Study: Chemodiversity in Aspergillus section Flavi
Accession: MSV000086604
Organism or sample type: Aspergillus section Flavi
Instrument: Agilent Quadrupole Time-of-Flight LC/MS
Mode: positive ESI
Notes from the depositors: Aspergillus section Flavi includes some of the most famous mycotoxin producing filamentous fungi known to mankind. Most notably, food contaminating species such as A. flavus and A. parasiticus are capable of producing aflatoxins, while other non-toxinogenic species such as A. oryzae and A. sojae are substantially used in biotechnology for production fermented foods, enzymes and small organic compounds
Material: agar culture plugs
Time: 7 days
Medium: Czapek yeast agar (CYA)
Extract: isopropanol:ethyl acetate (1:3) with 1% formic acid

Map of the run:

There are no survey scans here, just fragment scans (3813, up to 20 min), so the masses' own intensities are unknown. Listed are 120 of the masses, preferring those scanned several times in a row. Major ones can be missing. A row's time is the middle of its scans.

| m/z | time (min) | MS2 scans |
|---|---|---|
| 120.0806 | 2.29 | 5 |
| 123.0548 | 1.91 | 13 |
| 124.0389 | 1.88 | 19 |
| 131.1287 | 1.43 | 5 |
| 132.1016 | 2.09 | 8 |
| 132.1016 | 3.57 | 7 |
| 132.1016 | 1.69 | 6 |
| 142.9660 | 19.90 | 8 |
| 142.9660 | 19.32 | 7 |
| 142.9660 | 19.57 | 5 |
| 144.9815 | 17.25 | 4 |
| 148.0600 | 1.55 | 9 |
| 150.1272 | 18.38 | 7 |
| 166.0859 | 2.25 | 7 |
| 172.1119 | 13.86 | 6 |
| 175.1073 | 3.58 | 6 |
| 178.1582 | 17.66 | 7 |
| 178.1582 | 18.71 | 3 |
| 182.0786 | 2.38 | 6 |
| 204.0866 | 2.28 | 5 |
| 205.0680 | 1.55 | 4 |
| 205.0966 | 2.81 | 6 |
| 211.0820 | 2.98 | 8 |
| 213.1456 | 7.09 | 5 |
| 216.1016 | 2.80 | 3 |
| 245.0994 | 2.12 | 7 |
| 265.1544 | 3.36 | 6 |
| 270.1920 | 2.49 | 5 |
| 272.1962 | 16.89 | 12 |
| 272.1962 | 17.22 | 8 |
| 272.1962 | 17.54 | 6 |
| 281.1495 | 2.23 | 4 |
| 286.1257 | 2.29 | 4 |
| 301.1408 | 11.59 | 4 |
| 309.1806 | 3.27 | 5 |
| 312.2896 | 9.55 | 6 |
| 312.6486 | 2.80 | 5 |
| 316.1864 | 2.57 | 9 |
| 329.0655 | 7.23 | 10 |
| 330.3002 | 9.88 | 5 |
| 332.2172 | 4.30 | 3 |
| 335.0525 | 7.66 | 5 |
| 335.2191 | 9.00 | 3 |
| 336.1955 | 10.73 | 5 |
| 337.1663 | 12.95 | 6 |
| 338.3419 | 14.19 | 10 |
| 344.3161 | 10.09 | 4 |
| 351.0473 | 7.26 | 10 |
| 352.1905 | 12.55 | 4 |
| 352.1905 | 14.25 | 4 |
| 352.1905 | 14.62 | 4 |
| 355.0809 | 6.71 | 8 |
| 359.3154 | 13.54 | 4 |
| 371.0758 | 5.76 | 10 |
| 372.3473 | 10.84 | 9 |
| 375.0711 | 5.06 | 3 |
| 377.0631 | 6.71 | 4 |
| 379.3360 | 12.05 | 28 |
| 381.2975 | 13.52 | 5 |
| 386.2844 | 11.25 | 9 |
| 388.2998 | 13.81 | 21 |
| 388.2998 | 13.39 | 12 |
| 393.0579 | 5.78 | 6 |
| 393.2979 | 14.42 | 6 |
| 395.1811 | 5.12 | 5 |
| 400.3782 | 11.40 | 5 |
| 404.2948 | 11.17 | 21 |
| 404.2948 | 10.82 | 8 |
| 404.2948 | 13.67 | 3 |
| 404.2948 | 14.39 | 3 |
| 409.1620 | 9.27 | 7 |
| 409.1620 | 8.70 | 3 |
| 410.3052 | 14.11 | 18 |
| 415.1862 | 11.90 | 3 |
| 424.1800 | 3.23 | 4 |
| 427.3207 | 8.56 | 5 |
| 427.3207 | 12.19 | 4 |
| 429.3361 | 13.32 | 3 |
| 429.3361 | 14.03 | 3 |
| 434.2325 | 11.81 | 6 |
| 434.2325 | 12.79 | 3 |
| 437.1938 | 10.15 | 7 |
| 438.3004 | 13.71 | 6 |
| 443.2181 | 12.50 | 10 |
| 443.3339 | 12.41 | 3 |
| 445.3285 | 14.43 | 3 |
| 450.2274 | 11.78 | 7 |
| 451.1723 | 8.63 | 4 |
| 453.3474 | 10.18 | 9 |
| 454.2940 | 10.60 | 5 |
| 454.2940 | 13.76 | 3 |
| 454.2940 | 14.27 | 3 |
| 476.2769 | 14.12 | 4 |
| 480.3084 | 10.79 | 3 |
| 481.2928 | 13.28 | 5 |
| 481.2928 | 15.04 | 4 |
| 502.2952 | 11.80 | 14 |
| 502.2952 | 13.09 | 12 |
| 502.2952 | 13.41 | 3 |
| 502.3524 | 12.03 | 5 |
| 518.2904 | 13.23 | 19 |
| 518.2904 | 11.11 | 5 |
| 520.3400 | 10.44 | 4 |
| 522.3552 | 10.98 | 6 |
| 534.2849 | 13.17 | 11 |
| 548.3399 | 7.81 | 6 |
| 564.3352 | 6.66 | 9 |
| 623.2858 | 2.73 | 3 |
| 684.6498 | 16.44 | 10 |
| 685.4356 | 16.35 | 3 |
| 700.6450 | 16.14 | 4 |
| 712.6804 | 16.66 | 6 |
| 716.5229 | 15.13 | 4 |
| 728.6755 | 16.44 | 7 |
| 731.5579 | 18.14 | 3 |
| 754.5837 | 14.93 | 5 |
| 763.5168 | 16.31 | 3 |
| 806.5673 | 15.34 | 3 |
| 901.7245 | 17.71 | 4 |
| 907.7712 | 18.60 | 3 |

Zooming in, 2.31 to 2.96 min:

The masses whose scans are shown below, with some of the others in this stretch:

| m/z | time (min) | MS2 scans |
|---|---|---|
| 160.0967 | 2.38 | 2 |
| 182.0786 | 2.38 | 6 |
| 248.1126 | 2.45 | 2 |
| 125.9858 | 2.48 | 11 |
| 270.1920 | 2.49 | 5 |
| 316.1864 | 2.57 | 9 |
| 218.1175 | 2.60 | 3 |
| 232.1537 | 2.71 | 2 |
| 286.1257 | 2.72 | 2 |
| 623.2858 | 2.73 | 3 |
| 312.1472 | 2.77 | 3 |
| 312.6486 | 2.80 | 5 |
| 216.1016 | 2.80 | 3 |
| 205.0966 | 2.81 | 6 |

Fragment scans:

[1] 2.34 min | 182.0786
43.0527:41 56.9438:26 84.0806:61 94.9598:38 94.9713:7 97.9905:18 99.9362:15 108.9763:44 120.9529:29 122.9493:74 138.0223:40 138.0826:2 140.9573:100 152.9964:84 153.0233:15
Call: Ion formula probably C7H13NNaO3+. A better scan would help confirm this. Some main peaks are unassigned, so the spectrum may be mixed.

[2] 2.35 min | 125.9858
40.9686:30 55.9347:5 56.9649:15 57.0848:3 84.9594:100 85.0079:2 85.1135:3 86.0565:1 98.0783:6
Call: Reads as inorganic or metal-containing ion.

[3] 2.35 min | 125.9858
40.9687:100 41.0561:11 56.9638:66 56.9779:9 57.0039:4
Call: Reads as inorganic or metal-containing ion. A better scan would help confirm this.

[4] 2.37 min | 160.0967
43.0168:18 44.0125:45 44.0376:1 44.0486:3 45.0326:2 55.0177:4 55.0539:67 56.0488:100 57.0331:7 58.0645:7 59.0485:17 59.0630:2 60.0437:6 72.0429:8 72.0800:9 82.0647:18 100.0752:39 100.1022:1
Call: Likely C2:0 N-Acyl 5-aminovaleric acid, CC(=O)NCCCCC(=O)O (C7H13NO3, [M+H]+). Class: Fatty Acyls.
Peak assignments:
  43.0168 C2H3O+ (loss of C5H11NO2)
  44.0125 CH2NO+ (loss of C6H12O2)
  55.0177 C3H3O+ (loss of C4H11NO2)
  55.0539 C4H7+ (loss of C3H7NO3)
  56.0488 C3H6N+ (loss of C4H8O3)
  57.0331 C3H5O+ (loss of C4H9NO2)
  58.0645 C3H8N+ (loss of C4H6O3)
  59.0485 C3H7O+ (loss of C4H7NO2)
  60.0437 C2H6NO+ (loss of C5H8O2)
  72.0800 C4H10N+ (loss of C3H4O3)
  82.0647 C5H8N+ (loss of C2H6O3)
  100.0752 C5H10NO+ (piece *CCCNC(C)=O)
Candidates for C7H13NO3 [M+H]+, with the chance of each:
  C2:0 N-Acyl 5-aminovaleric acid, CC(=O)NCCCCC(=O)O (76%)
  other (24%)

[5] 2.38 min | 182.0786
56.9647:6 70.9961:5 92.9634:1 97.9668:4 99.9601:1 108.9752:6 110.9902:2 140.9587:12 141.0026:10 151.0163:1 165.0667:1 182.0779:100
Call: Elutes with scan 4, and together they fit one molecule, C7H13NO3, as [M+H]+ there and [M+Na]+ here. That would make the ion C7H13NNaO3+.

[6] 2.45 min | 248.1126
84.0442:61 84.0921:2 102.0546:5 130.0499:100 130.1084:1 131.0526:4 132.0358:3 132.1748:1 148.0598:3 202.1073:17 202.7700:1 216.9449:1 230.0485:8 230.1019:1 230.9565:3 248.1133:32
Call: Ion C10H18NO6+, likely [M+H]+ of C10H17NO6; structure open. Class: Carboxylic acids and derivatives.
Peak assignments:
  84.0442 C4H6NO+ (loss of C6H12O5)
  102.0546 C4H8NO2+ (loss of C6H10O4)
  130.0499 C5H8NO3+ (loss of C5H10O3)
  202.1073 C9H16NO4+ (loss of CH2O2)
  248.1133 C10H18NO6+ (precursor)
Candidates for C10H17NO6 [M+H]+, with the chance of each:
  2-[(2-methylpropan-2-yl)oxycarbonylamino]pentanedioic acid, CC(C)(C)OC(=O)NC(CCC(=O)O)C(=O)O (13%)
  2-(butoxycarbonylamino)pentanedioic acid, CCCCOC(=O)NC(CCC(=O)O)C(=O)O (7%)
  other (80%)

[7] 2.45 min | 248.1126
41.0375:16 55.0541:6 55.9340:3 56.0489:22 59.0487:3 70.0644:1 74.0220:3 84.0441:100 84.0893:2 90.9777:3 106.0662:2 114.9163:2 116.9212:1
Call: Ion C10H18NO6+, likely [M+H]+ of C10H17NO6; structure open. Class: Carboxylic acids and derivatives.
Peak assignments:
  41.0375 C3H5+
  55.0541 C4H7+ (loss of C6H11NO6)
  56.0489 C3H6N+ (loss of C7H12O6)
  84.0441 C4H6NO+ (loss of C6H12O5)
Candidates for C10H17NO6 [M+H]+, with the chance of each:
  2-[(2-methylpropan-2-yl)oxycarbonylamino]pentanedioic acid, CC(C)(C)OC(=O)NC(CCC(=O)O)C(=O)O (18%)
  other (82%)

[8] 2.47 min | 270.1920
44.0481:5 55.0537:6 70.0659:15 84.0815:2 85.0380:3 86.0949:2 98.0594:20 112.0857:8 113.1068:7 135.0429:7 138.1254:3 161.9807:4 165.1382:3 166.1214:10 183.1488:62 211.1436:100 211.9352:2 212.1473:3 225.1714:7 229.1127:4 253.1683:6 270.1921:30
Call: Ion C12H24N5O2+, likely [M+H]+ of C12H23N5O2; structure open. Class: Carboxylic acids and derivatives.
Peak assignments:
  44.0481 C2H6N+
  55.0537 C4H7+
  70.0659 C4H8N+
  98.0594 C5H8NO+ (loss of C7H16N4O)
  112.0857 C5H10N3+ (loss of C7H14N2O2)
  113.1068 C6H13N2+ (loss of C6H11N3O2)
  135.0429 C8H7O2+
  166.1214 C10H16NO+ (loss of C2H8N4O)
  183.1488 C10H19N2O+ (loss of C2H5N3O)
  211.1436 C11H19N2O2+ (loss of CH5N3)
  225.1714 C11H21N4O+ (loss of CH3NO)
  270.1921 C12H24N5O2+ (precursor)
Candidates for C12H23N5O2 [M+H]+, with the chance of each:
  cyclo(L-Leu-Arg), CC(C)CC1NC(=O)C(CCCNC(=N)N)NC1=O (44%)
  CCC(C)C1NC(=O)C(CCCNC(=N)N)NC1=O (in silico) (7%)
  other (49%)

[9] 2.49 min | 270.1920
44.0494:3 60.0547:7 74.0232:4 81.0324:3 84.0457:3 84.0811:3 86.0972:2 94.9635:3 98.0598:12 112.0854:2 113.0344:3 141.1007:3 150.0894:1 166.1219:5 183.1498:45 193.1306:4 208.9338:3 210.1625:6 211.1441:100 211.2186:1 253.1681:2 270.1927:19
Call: Ion C12H24N5O2+, likely [M+H]+ of C12H23N5O2; structure open. Class: Carboxylic acids and derivatives.
Peak assignments:
  74.0232 C2H4NO2+ (loss of C10H20N4)
  98.0598 C5H8NO+ (loss of C7H16N4O)
  166.1219 C10H16NO+ (loss of C2H8N4O)
  183.1498 C10H19N2O+ (loss of C2H5N3O)
  211.1441 C11H19N2O2+ (loss of CH5N3)
  270.1927 C12H24N5O2+ (precursor)
Candidates for C12H23N5O2 [M+H]+, with the chance of each:
  cyclo(L-Leu-Arg), CC(C)CC1NC(=O)C(CCCNC(=N)N)NC1=O (44%)
  CCC(C)C1NC(=O)C(CCCNC(=N)N)NC1=O (in silico) (7%)
  other (49%)

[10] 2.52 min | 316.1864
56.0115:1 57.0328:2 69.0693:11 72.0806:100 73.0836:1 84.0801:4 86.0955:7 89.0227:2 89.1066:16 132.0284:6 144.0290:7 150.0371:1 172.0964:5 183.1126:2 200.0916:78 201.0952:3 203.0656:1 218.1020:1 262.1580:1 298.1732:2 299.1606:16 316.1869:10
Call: Ion C14H26N3O5+, likely [M+H]+ of C14H25N3O5; structure open. Class: Carboxylic acids and derivatives.
Peak assignments:
  69.0693 C5H9+
  72.0806 C4H10N+
  86.0955 C5H12N+
  89.1066 C4H13N2+
  132.0284 C4H6NO4+ (loss of C10H20N2O)
  144.0290 C5H6NO4+ (loss of C9H20N2O)
  172.0964 C8H14NO3+ (loss of C6H12N2O2)
  200.0916 C9H14NO4+ (loss of C5H12N2O)
  299.1606 C14H23N2O5+ (loss of NH3)
  316.1869 C14H26N3O5+ (precursor)
Candidates for C14H25N3O5 [M+H]+, with the chance of each:
  CC(C)CC(NC(=O)C1OC1C(=O)O)C(=O)NCCCCN (37%)
  CCC(C)C(NC(=O)C1OC1C(=O)O)C(=O)NCCCCN (11%)
  other (52%)

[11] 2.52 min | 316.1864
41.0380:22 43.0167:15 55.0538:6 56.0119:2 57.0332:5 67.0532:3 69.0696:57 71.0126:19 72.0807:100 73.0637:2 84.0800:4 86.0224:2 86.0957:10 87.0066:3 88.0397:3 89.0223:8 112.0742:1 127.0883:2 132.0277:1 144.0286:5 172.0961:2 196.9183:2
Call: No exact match. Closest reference: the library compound, CC(C)CCNC(=O)C(CC(C)C)NC(=O)C1OC1C(=O)O ([M+H]+ 315.1914), shifted by +0.9952 (+N -CH). Formula C14H25N3O5, [M+H]+. Treat the relationship as a lead only.
Peak assignments:
  41.0380 C3H5+
  43.0167 C2H3O+
  56.0119 C2H2NO+
  57.0332 C3H5O+
  69.0696 C5H9+
  71.0126 C3H3O2+
  72.0807 C4H10N+
  84.0800 C5H10N+
  86.0224 C3H4NO2+
  86.0957 C5H12N+
  87.0066 C3H3O3+
  88.0397 C3H6NO2+
  89.0223 C3H5O3+
  132.0277 C4H6NO4+ (loss of C10H20N2O)
  144.0286 C5H6NO4+ (loss of C9H20N2O)

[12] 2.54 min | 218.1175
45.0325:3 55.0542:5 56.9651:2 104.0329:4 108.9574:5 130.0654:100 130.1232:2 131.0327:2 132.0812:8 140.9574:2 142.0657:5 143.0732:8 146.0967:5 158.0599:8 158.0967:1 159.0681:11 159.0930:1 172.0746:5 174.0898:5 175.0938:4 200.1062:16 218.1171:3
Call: Ion C13H16NO2+, likely [M+H]+ of C13H15NO2; structure open.
Peak assignments:
  55.0542 C4H7+ (loss of C9H9NO2)
  130.0654 C9H8N+ (loss of C4H8O2)
  132.0812 C9H10N+ (loss of C4H6O2)
  142.0657 C10H8N+ (loss of C3H8O2)
  146.0967 C10H12N+ (loss of C3H4O2)
  158.0599 C10H8NO+ (loss of C3H8O)
  172.0746 C11H10NO+ (loss of C2H6O)
  174.0898 C11H12NO+ (loss of C2H4O)
  200.1062 C13H14NO+ (loss of H2O)
  218.1171 C13H16NO2+ (precursor)

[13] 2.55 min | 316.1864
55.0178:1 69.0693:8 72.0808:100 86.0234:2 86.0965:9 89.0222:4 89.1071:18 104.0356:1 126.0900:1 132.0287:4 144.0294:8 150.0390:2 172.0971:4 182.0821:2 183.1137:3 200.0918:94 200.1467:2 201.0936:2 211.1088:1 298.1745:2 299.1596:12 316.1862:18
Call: Ion C14H26N3O5+, likely [M+H]+ of C14H25N3O5; structure open. Class: Carboxylic acids and derivatives.
Peak assignments:
  69.0693 C5H9+
  72.0808 C4H10N+
  86.0965 C5H12N+
  89.1071 C4H13N2+
  132.0287 C4H6NO4+ (loss of C10H20N2O)
  144.0294 C5H6NO4+ (loss of C9H20N2O)
  172.0971 C8H14NO3+ (loss of C6H12N2O2)
  200.0918 C9H14NO4+ (loss of C5H12N2O)
  299.1596 C14H23N2O5+ (loss of NH3)
  316.1862 C14H26N3O5+ (precursor)
Candidates for C14H25N3O5 [M+H]+, with the chance of each:
  CC(C)CC(NC(=O)C1OC1C(=O)O)C(=O)NCCCCN (37%)
  CCC(C)C(NC(=O)C1OC1C(=O)O)C(=O)NCCCCN (11%)
  other (52%)

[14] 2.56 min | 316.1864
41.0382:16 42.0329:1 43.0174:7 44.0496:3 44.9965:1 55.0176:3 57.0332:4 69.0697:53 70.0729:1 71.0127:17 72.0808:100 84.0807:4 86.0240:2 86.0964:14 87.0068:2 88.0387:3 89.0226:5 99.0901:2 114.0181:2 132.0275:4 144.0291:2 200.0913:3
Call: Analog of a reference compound (CC(C)CCNC(=O)C(CC(C)C)NC(=O)C1OC1C(=O)O); mass difference +0.9952, +N -CH. Likely C14H25N3O5, observed as [M+H]+. Treat the relationship as a lead only.
Peak assignments:
  41.0382 C3H5+
  42.0329 C2H4N+
  43.0174 C2H3O+
  44.0496 C2H6N+
  55.0176 C3H3O+
  57.0332 C3H5O+
  69.0697 C5H9+
  71.0127 C3H3O2+
  72.0808 C4H10N+
  84.0807 C5H10N+
  86.0240 C3H4NO2+
  86.0964 C5H12N+
  87.0068 C3H3O3+
  88.0387 C3H6NO2+
  89.0226 C3H5O3+
  132.0275 C4H6NO4+ (loss of C10H20N2O)
  144.0291 C5H6NO4+ (loss of C9H20N2O)

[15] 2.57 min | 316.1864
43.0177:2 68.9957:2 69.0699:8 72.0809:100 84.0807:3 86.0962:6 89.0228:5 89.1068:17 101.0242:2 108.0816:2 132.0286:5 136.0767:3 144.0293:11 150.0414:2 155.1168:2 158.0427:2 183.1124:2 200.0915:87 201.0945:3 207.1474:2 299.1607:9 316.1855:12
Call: Ion C14H26N3O5+, likely [M+H]+ of C14H25N3O5; structure open. Class: Carboxylic acids and derivatives.
Peak assignments:
  69.0699 C5H9+
  72.0809 C4H10N+
  86.0962 C5H12N+
  89.0228 C3H5O3+
  89.1068 C4H13N2+
  132.0286 C4H6NO4+ (loss of C10H20N2O)
  144.0293 C5H6NO4+ (loss of C9H20N2O)
  200.0915 C9H14NO4+ (loss of C5H12N2O)
  299.1607 C14H23N2O5+ (loss of NH3)
  316.1855 C14H26N3O5+ (precursor)
Candidates for C14H25N3O5 [M+H]+, with the chance of each:
  CC(C)CC(NC(=O)C1OC1C(=O)O)C(=O)NCCCCN (37%)
  CCC(C)C(NC(=O)C1OC1C(=O)O)C(=O)NCCCCN (11%)
  other (52%)

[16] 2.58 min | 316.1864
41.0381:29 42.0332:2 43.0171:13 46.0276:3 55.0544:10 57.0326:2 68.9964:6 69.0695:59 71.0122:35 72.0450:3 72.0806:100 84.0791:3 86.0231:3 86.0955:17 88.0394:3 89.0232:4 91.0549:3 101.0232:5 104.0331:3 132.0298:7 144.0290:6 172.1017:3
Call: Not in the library, but it fragments like a known compound (CC(C)CCNC(=O)C(CC(C)C)NC(=O)C1OC1C(=O)O) offset by +0.9952 = +N -CH. Ion C14H26N3O5+, neutral C14H25N3O5. The link is tentative.
Peak assignments:
  41.0381 C3H5+
  42.0332 C2H4N+
  43.0171 C2H3O+
  57.0326 C3H5O+
  68.9964 C3HO2+
  69.0695 C5H9+
  71.0122 C3H3O2+
  72.0806 C4H10N+
  86.0231 C3H4NO2+
  86.0955 C5H12N+
  88.0394 C3H6NO2+
  89.0232 C3H5O3+
  101.0232 C4H5O3+
  132.0298 C4H6NO4+ (loss of C10H20N2O)
  144.0290 C5H6NO4+ (loss of C9H20N2O)

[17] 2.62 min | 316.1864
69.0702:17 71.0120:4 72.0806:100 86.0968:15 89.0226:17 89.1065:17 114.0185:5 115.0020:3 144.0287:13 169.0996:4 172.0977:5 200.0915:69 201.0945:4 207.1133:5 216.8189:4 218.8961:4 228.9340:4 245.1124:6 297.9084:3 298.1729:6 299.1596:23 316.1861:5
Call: Ion C14H26N3O5+, likely [M+H]+ of C14H25N3O5; structure open. Class: Carboxylic acids and derivatives.
Peak assignments:
  69.0702 C5H9+
  72.0806 C4H10N+
  86.0968 C5H12N+
  89.0226 C3H5O3+
  89.1065 C4H13N2+
  114.0185 C4H4NO3+
  144.0287 C5H6NO4+ (loss of C9H20N2O)
  169.0996 C13H13+
  172.0977 C8H14NO3+ (loss of C6H12N2O2)
  200.0915 C9H14NO4+ (loss of C5H12N2O)
  207.1133 C11H15N2O2+
  245.1124 C10H17N2O5+ (loss of C4H9N)
  299.1596 C14H23N2O5+ (loss of NH3)
  316.1861 C14H26N3O5+ (precursor)
Candidates for C14H25N3O5 [M+H]+, with the chance of each:
  CC(C)CC(NC(=O)C1OC1C(=O)O)C(=O)NCCCCN (37%)
  CCC(C)C(NC(=O)C1OC1C(=O)O)C(=O)NCCCCN (11%)
  other (52%)

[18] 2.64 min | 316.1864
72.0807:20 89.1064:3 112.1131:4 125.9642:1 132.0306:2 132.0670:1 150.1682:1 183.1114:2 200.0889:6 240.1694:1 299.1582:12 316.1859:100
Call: Ion C14H26N3O5+, likely [M+H]+ of C14H25N3O5; structure open. Class: Carboxylic acids and derivatives.
Peak assignments:
  72.0807 C4H10N+
  89.1064 C4H13N2+
  112.1131 C7H14N+
  183.1114 C9H15N2O2+ (loss of C5H11NO3)
  299.1582 C14H23N2O5+ (loss of NH3)
  316.1859 C14H26N3O5+ (precursor)
Candidates for C14H25N3O5 [M+H]+, with the chance of each:
  CC(C)CC(NC(=O)C1OC1C(=O)O)C(=O)NCCCCN (37%)
  CCC(C)C(NC(=O)C1OC1C(=O)O)C(=O)NCCCCN (11%)
  other (52%)

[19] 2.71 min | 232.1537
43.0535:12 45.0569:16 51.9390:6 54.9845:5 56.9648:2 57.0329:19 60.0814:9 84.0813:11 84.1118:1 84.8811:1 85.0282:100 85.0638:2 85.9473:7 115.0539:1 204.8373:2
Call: Composition C11H22NO4+; not identified further. Class: Fatty Acyls.
Peak assignments:
  43.0535 C3H7+ (loss of C8H15NO4)
  57.0329 C3H5O+ (loss of C8H17NO3)
  60.0814 C3H10N+ (loss of C8H12O4)
  84.0813 C5H10N+ (loss of C6H12O4)
  85.0282 C4H5O2+ (loss of C7H17NO2)

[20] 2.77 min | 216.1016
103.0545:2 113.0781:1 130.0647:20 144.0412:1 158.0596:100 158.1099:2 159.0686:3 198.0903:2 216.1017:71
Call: Ion C13H14NO2+, likely [M+H]+ of C13H13NO2; structure open.
Peak assignments:
  130.0647 C9H8N+ (loss of C4H6O2)
  158.0596 C10H8NO+ (loss of C3H6O)
  216.1017 C13H14NO2+ (precursor)

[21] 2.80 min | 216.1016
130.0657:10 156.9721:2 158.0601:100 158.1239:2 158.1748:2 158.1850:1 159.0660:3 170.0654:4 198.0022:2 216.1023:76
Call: Ion C13H14NO2+, likely [M+H]+ of C13H13NO2; structure open.
Peak assignments:
  130.0657 C9H8N+ (loss of C4H6O2)
  158.0601 C10H8NO+ (loss of C3H6O)
  216.1023 C13H14NO2+ (precursor)

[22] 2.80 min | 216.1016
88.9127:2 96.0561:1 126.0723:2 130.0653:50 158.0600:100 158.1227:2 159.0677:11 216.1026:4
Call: Ion C13H14NO2+, likely [M+H]+ of C13H13NO2; structure open.
Peak assignments:
  130.0653 C9H8N+ (loss of C4H6O2)
  158.0600 C10H8NO+ (loss of C3H6O)
  216.1026 C13H14NO2+ (precursor)

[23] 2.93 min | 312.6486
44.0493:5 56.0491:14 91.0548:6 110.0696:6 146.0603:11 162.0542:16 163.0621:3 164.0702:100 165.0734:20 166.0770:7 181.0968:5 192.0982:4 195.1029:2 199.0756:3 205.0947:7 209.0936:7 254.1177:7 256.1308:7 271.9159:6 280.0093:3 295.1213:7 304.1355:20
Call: Low-mass fragments fit 91.0548 C7H7+, 56.0491 C3H6N+.

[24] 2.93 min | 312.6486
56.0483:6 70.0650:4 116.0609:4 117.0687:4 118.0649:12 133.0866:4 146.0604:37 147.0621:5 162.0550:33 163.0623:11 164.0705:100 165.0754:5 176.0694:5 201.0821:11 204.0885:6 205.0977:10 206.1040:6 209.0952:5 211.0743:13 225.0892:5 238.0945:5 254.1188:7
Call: Low-mass fragments fit 56.0483 C3H6N+.

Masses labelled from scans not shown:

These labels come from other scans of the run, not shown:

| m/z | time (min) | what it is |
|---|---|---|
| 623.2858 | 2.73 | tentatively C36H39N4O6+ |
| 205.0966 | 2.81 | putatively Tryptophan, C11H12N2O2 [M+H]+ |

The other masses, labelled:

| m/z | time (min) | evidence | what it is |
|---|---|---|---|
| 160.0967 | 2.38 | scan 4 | likely C2:0 N-Acyl 5-aminovaleric acid, C7H13NO3 [M+H]+ |
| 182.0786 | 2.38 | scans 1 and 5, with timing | probably [M+Na]+ of the molecule that gives 160.0967 (likely C2:0 N-Acyl 5-aminovaleric acid) |
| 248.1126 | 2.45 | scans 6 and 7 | probably C10H17NO6 [M+H]+ |
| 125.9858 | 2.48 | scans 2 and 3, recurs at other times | probably an inorganic or metal-containing ion (perhaps background, or a peak's tail) |
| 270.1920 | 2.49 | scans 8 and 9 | probably C12H23N5O2 [M+H]+ |
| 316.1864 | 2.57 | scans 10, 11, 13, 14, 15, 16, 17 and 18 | probably C14H25N3O5 [M+H]+ |
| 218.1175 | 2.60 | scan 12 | probably C13H15NO2 [M+H]+ |
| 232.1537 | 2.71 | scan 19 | C11H22NO4+ |
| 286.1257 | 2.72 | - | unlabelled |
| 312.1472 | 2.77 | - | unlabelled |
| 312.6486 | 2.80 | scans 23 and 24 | unlabelled |
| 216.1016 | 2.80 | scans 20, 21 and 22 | probably C13H13NO2 [M+H]+ |

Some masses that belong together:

- At 2.38 min, 2 masses probably come from one molecule, likely C2:0 N-Acyl 5-aminovaleric acid (C7H13NO3): 160.0967 [M+H]+ and 182.0786 [M+Na]+.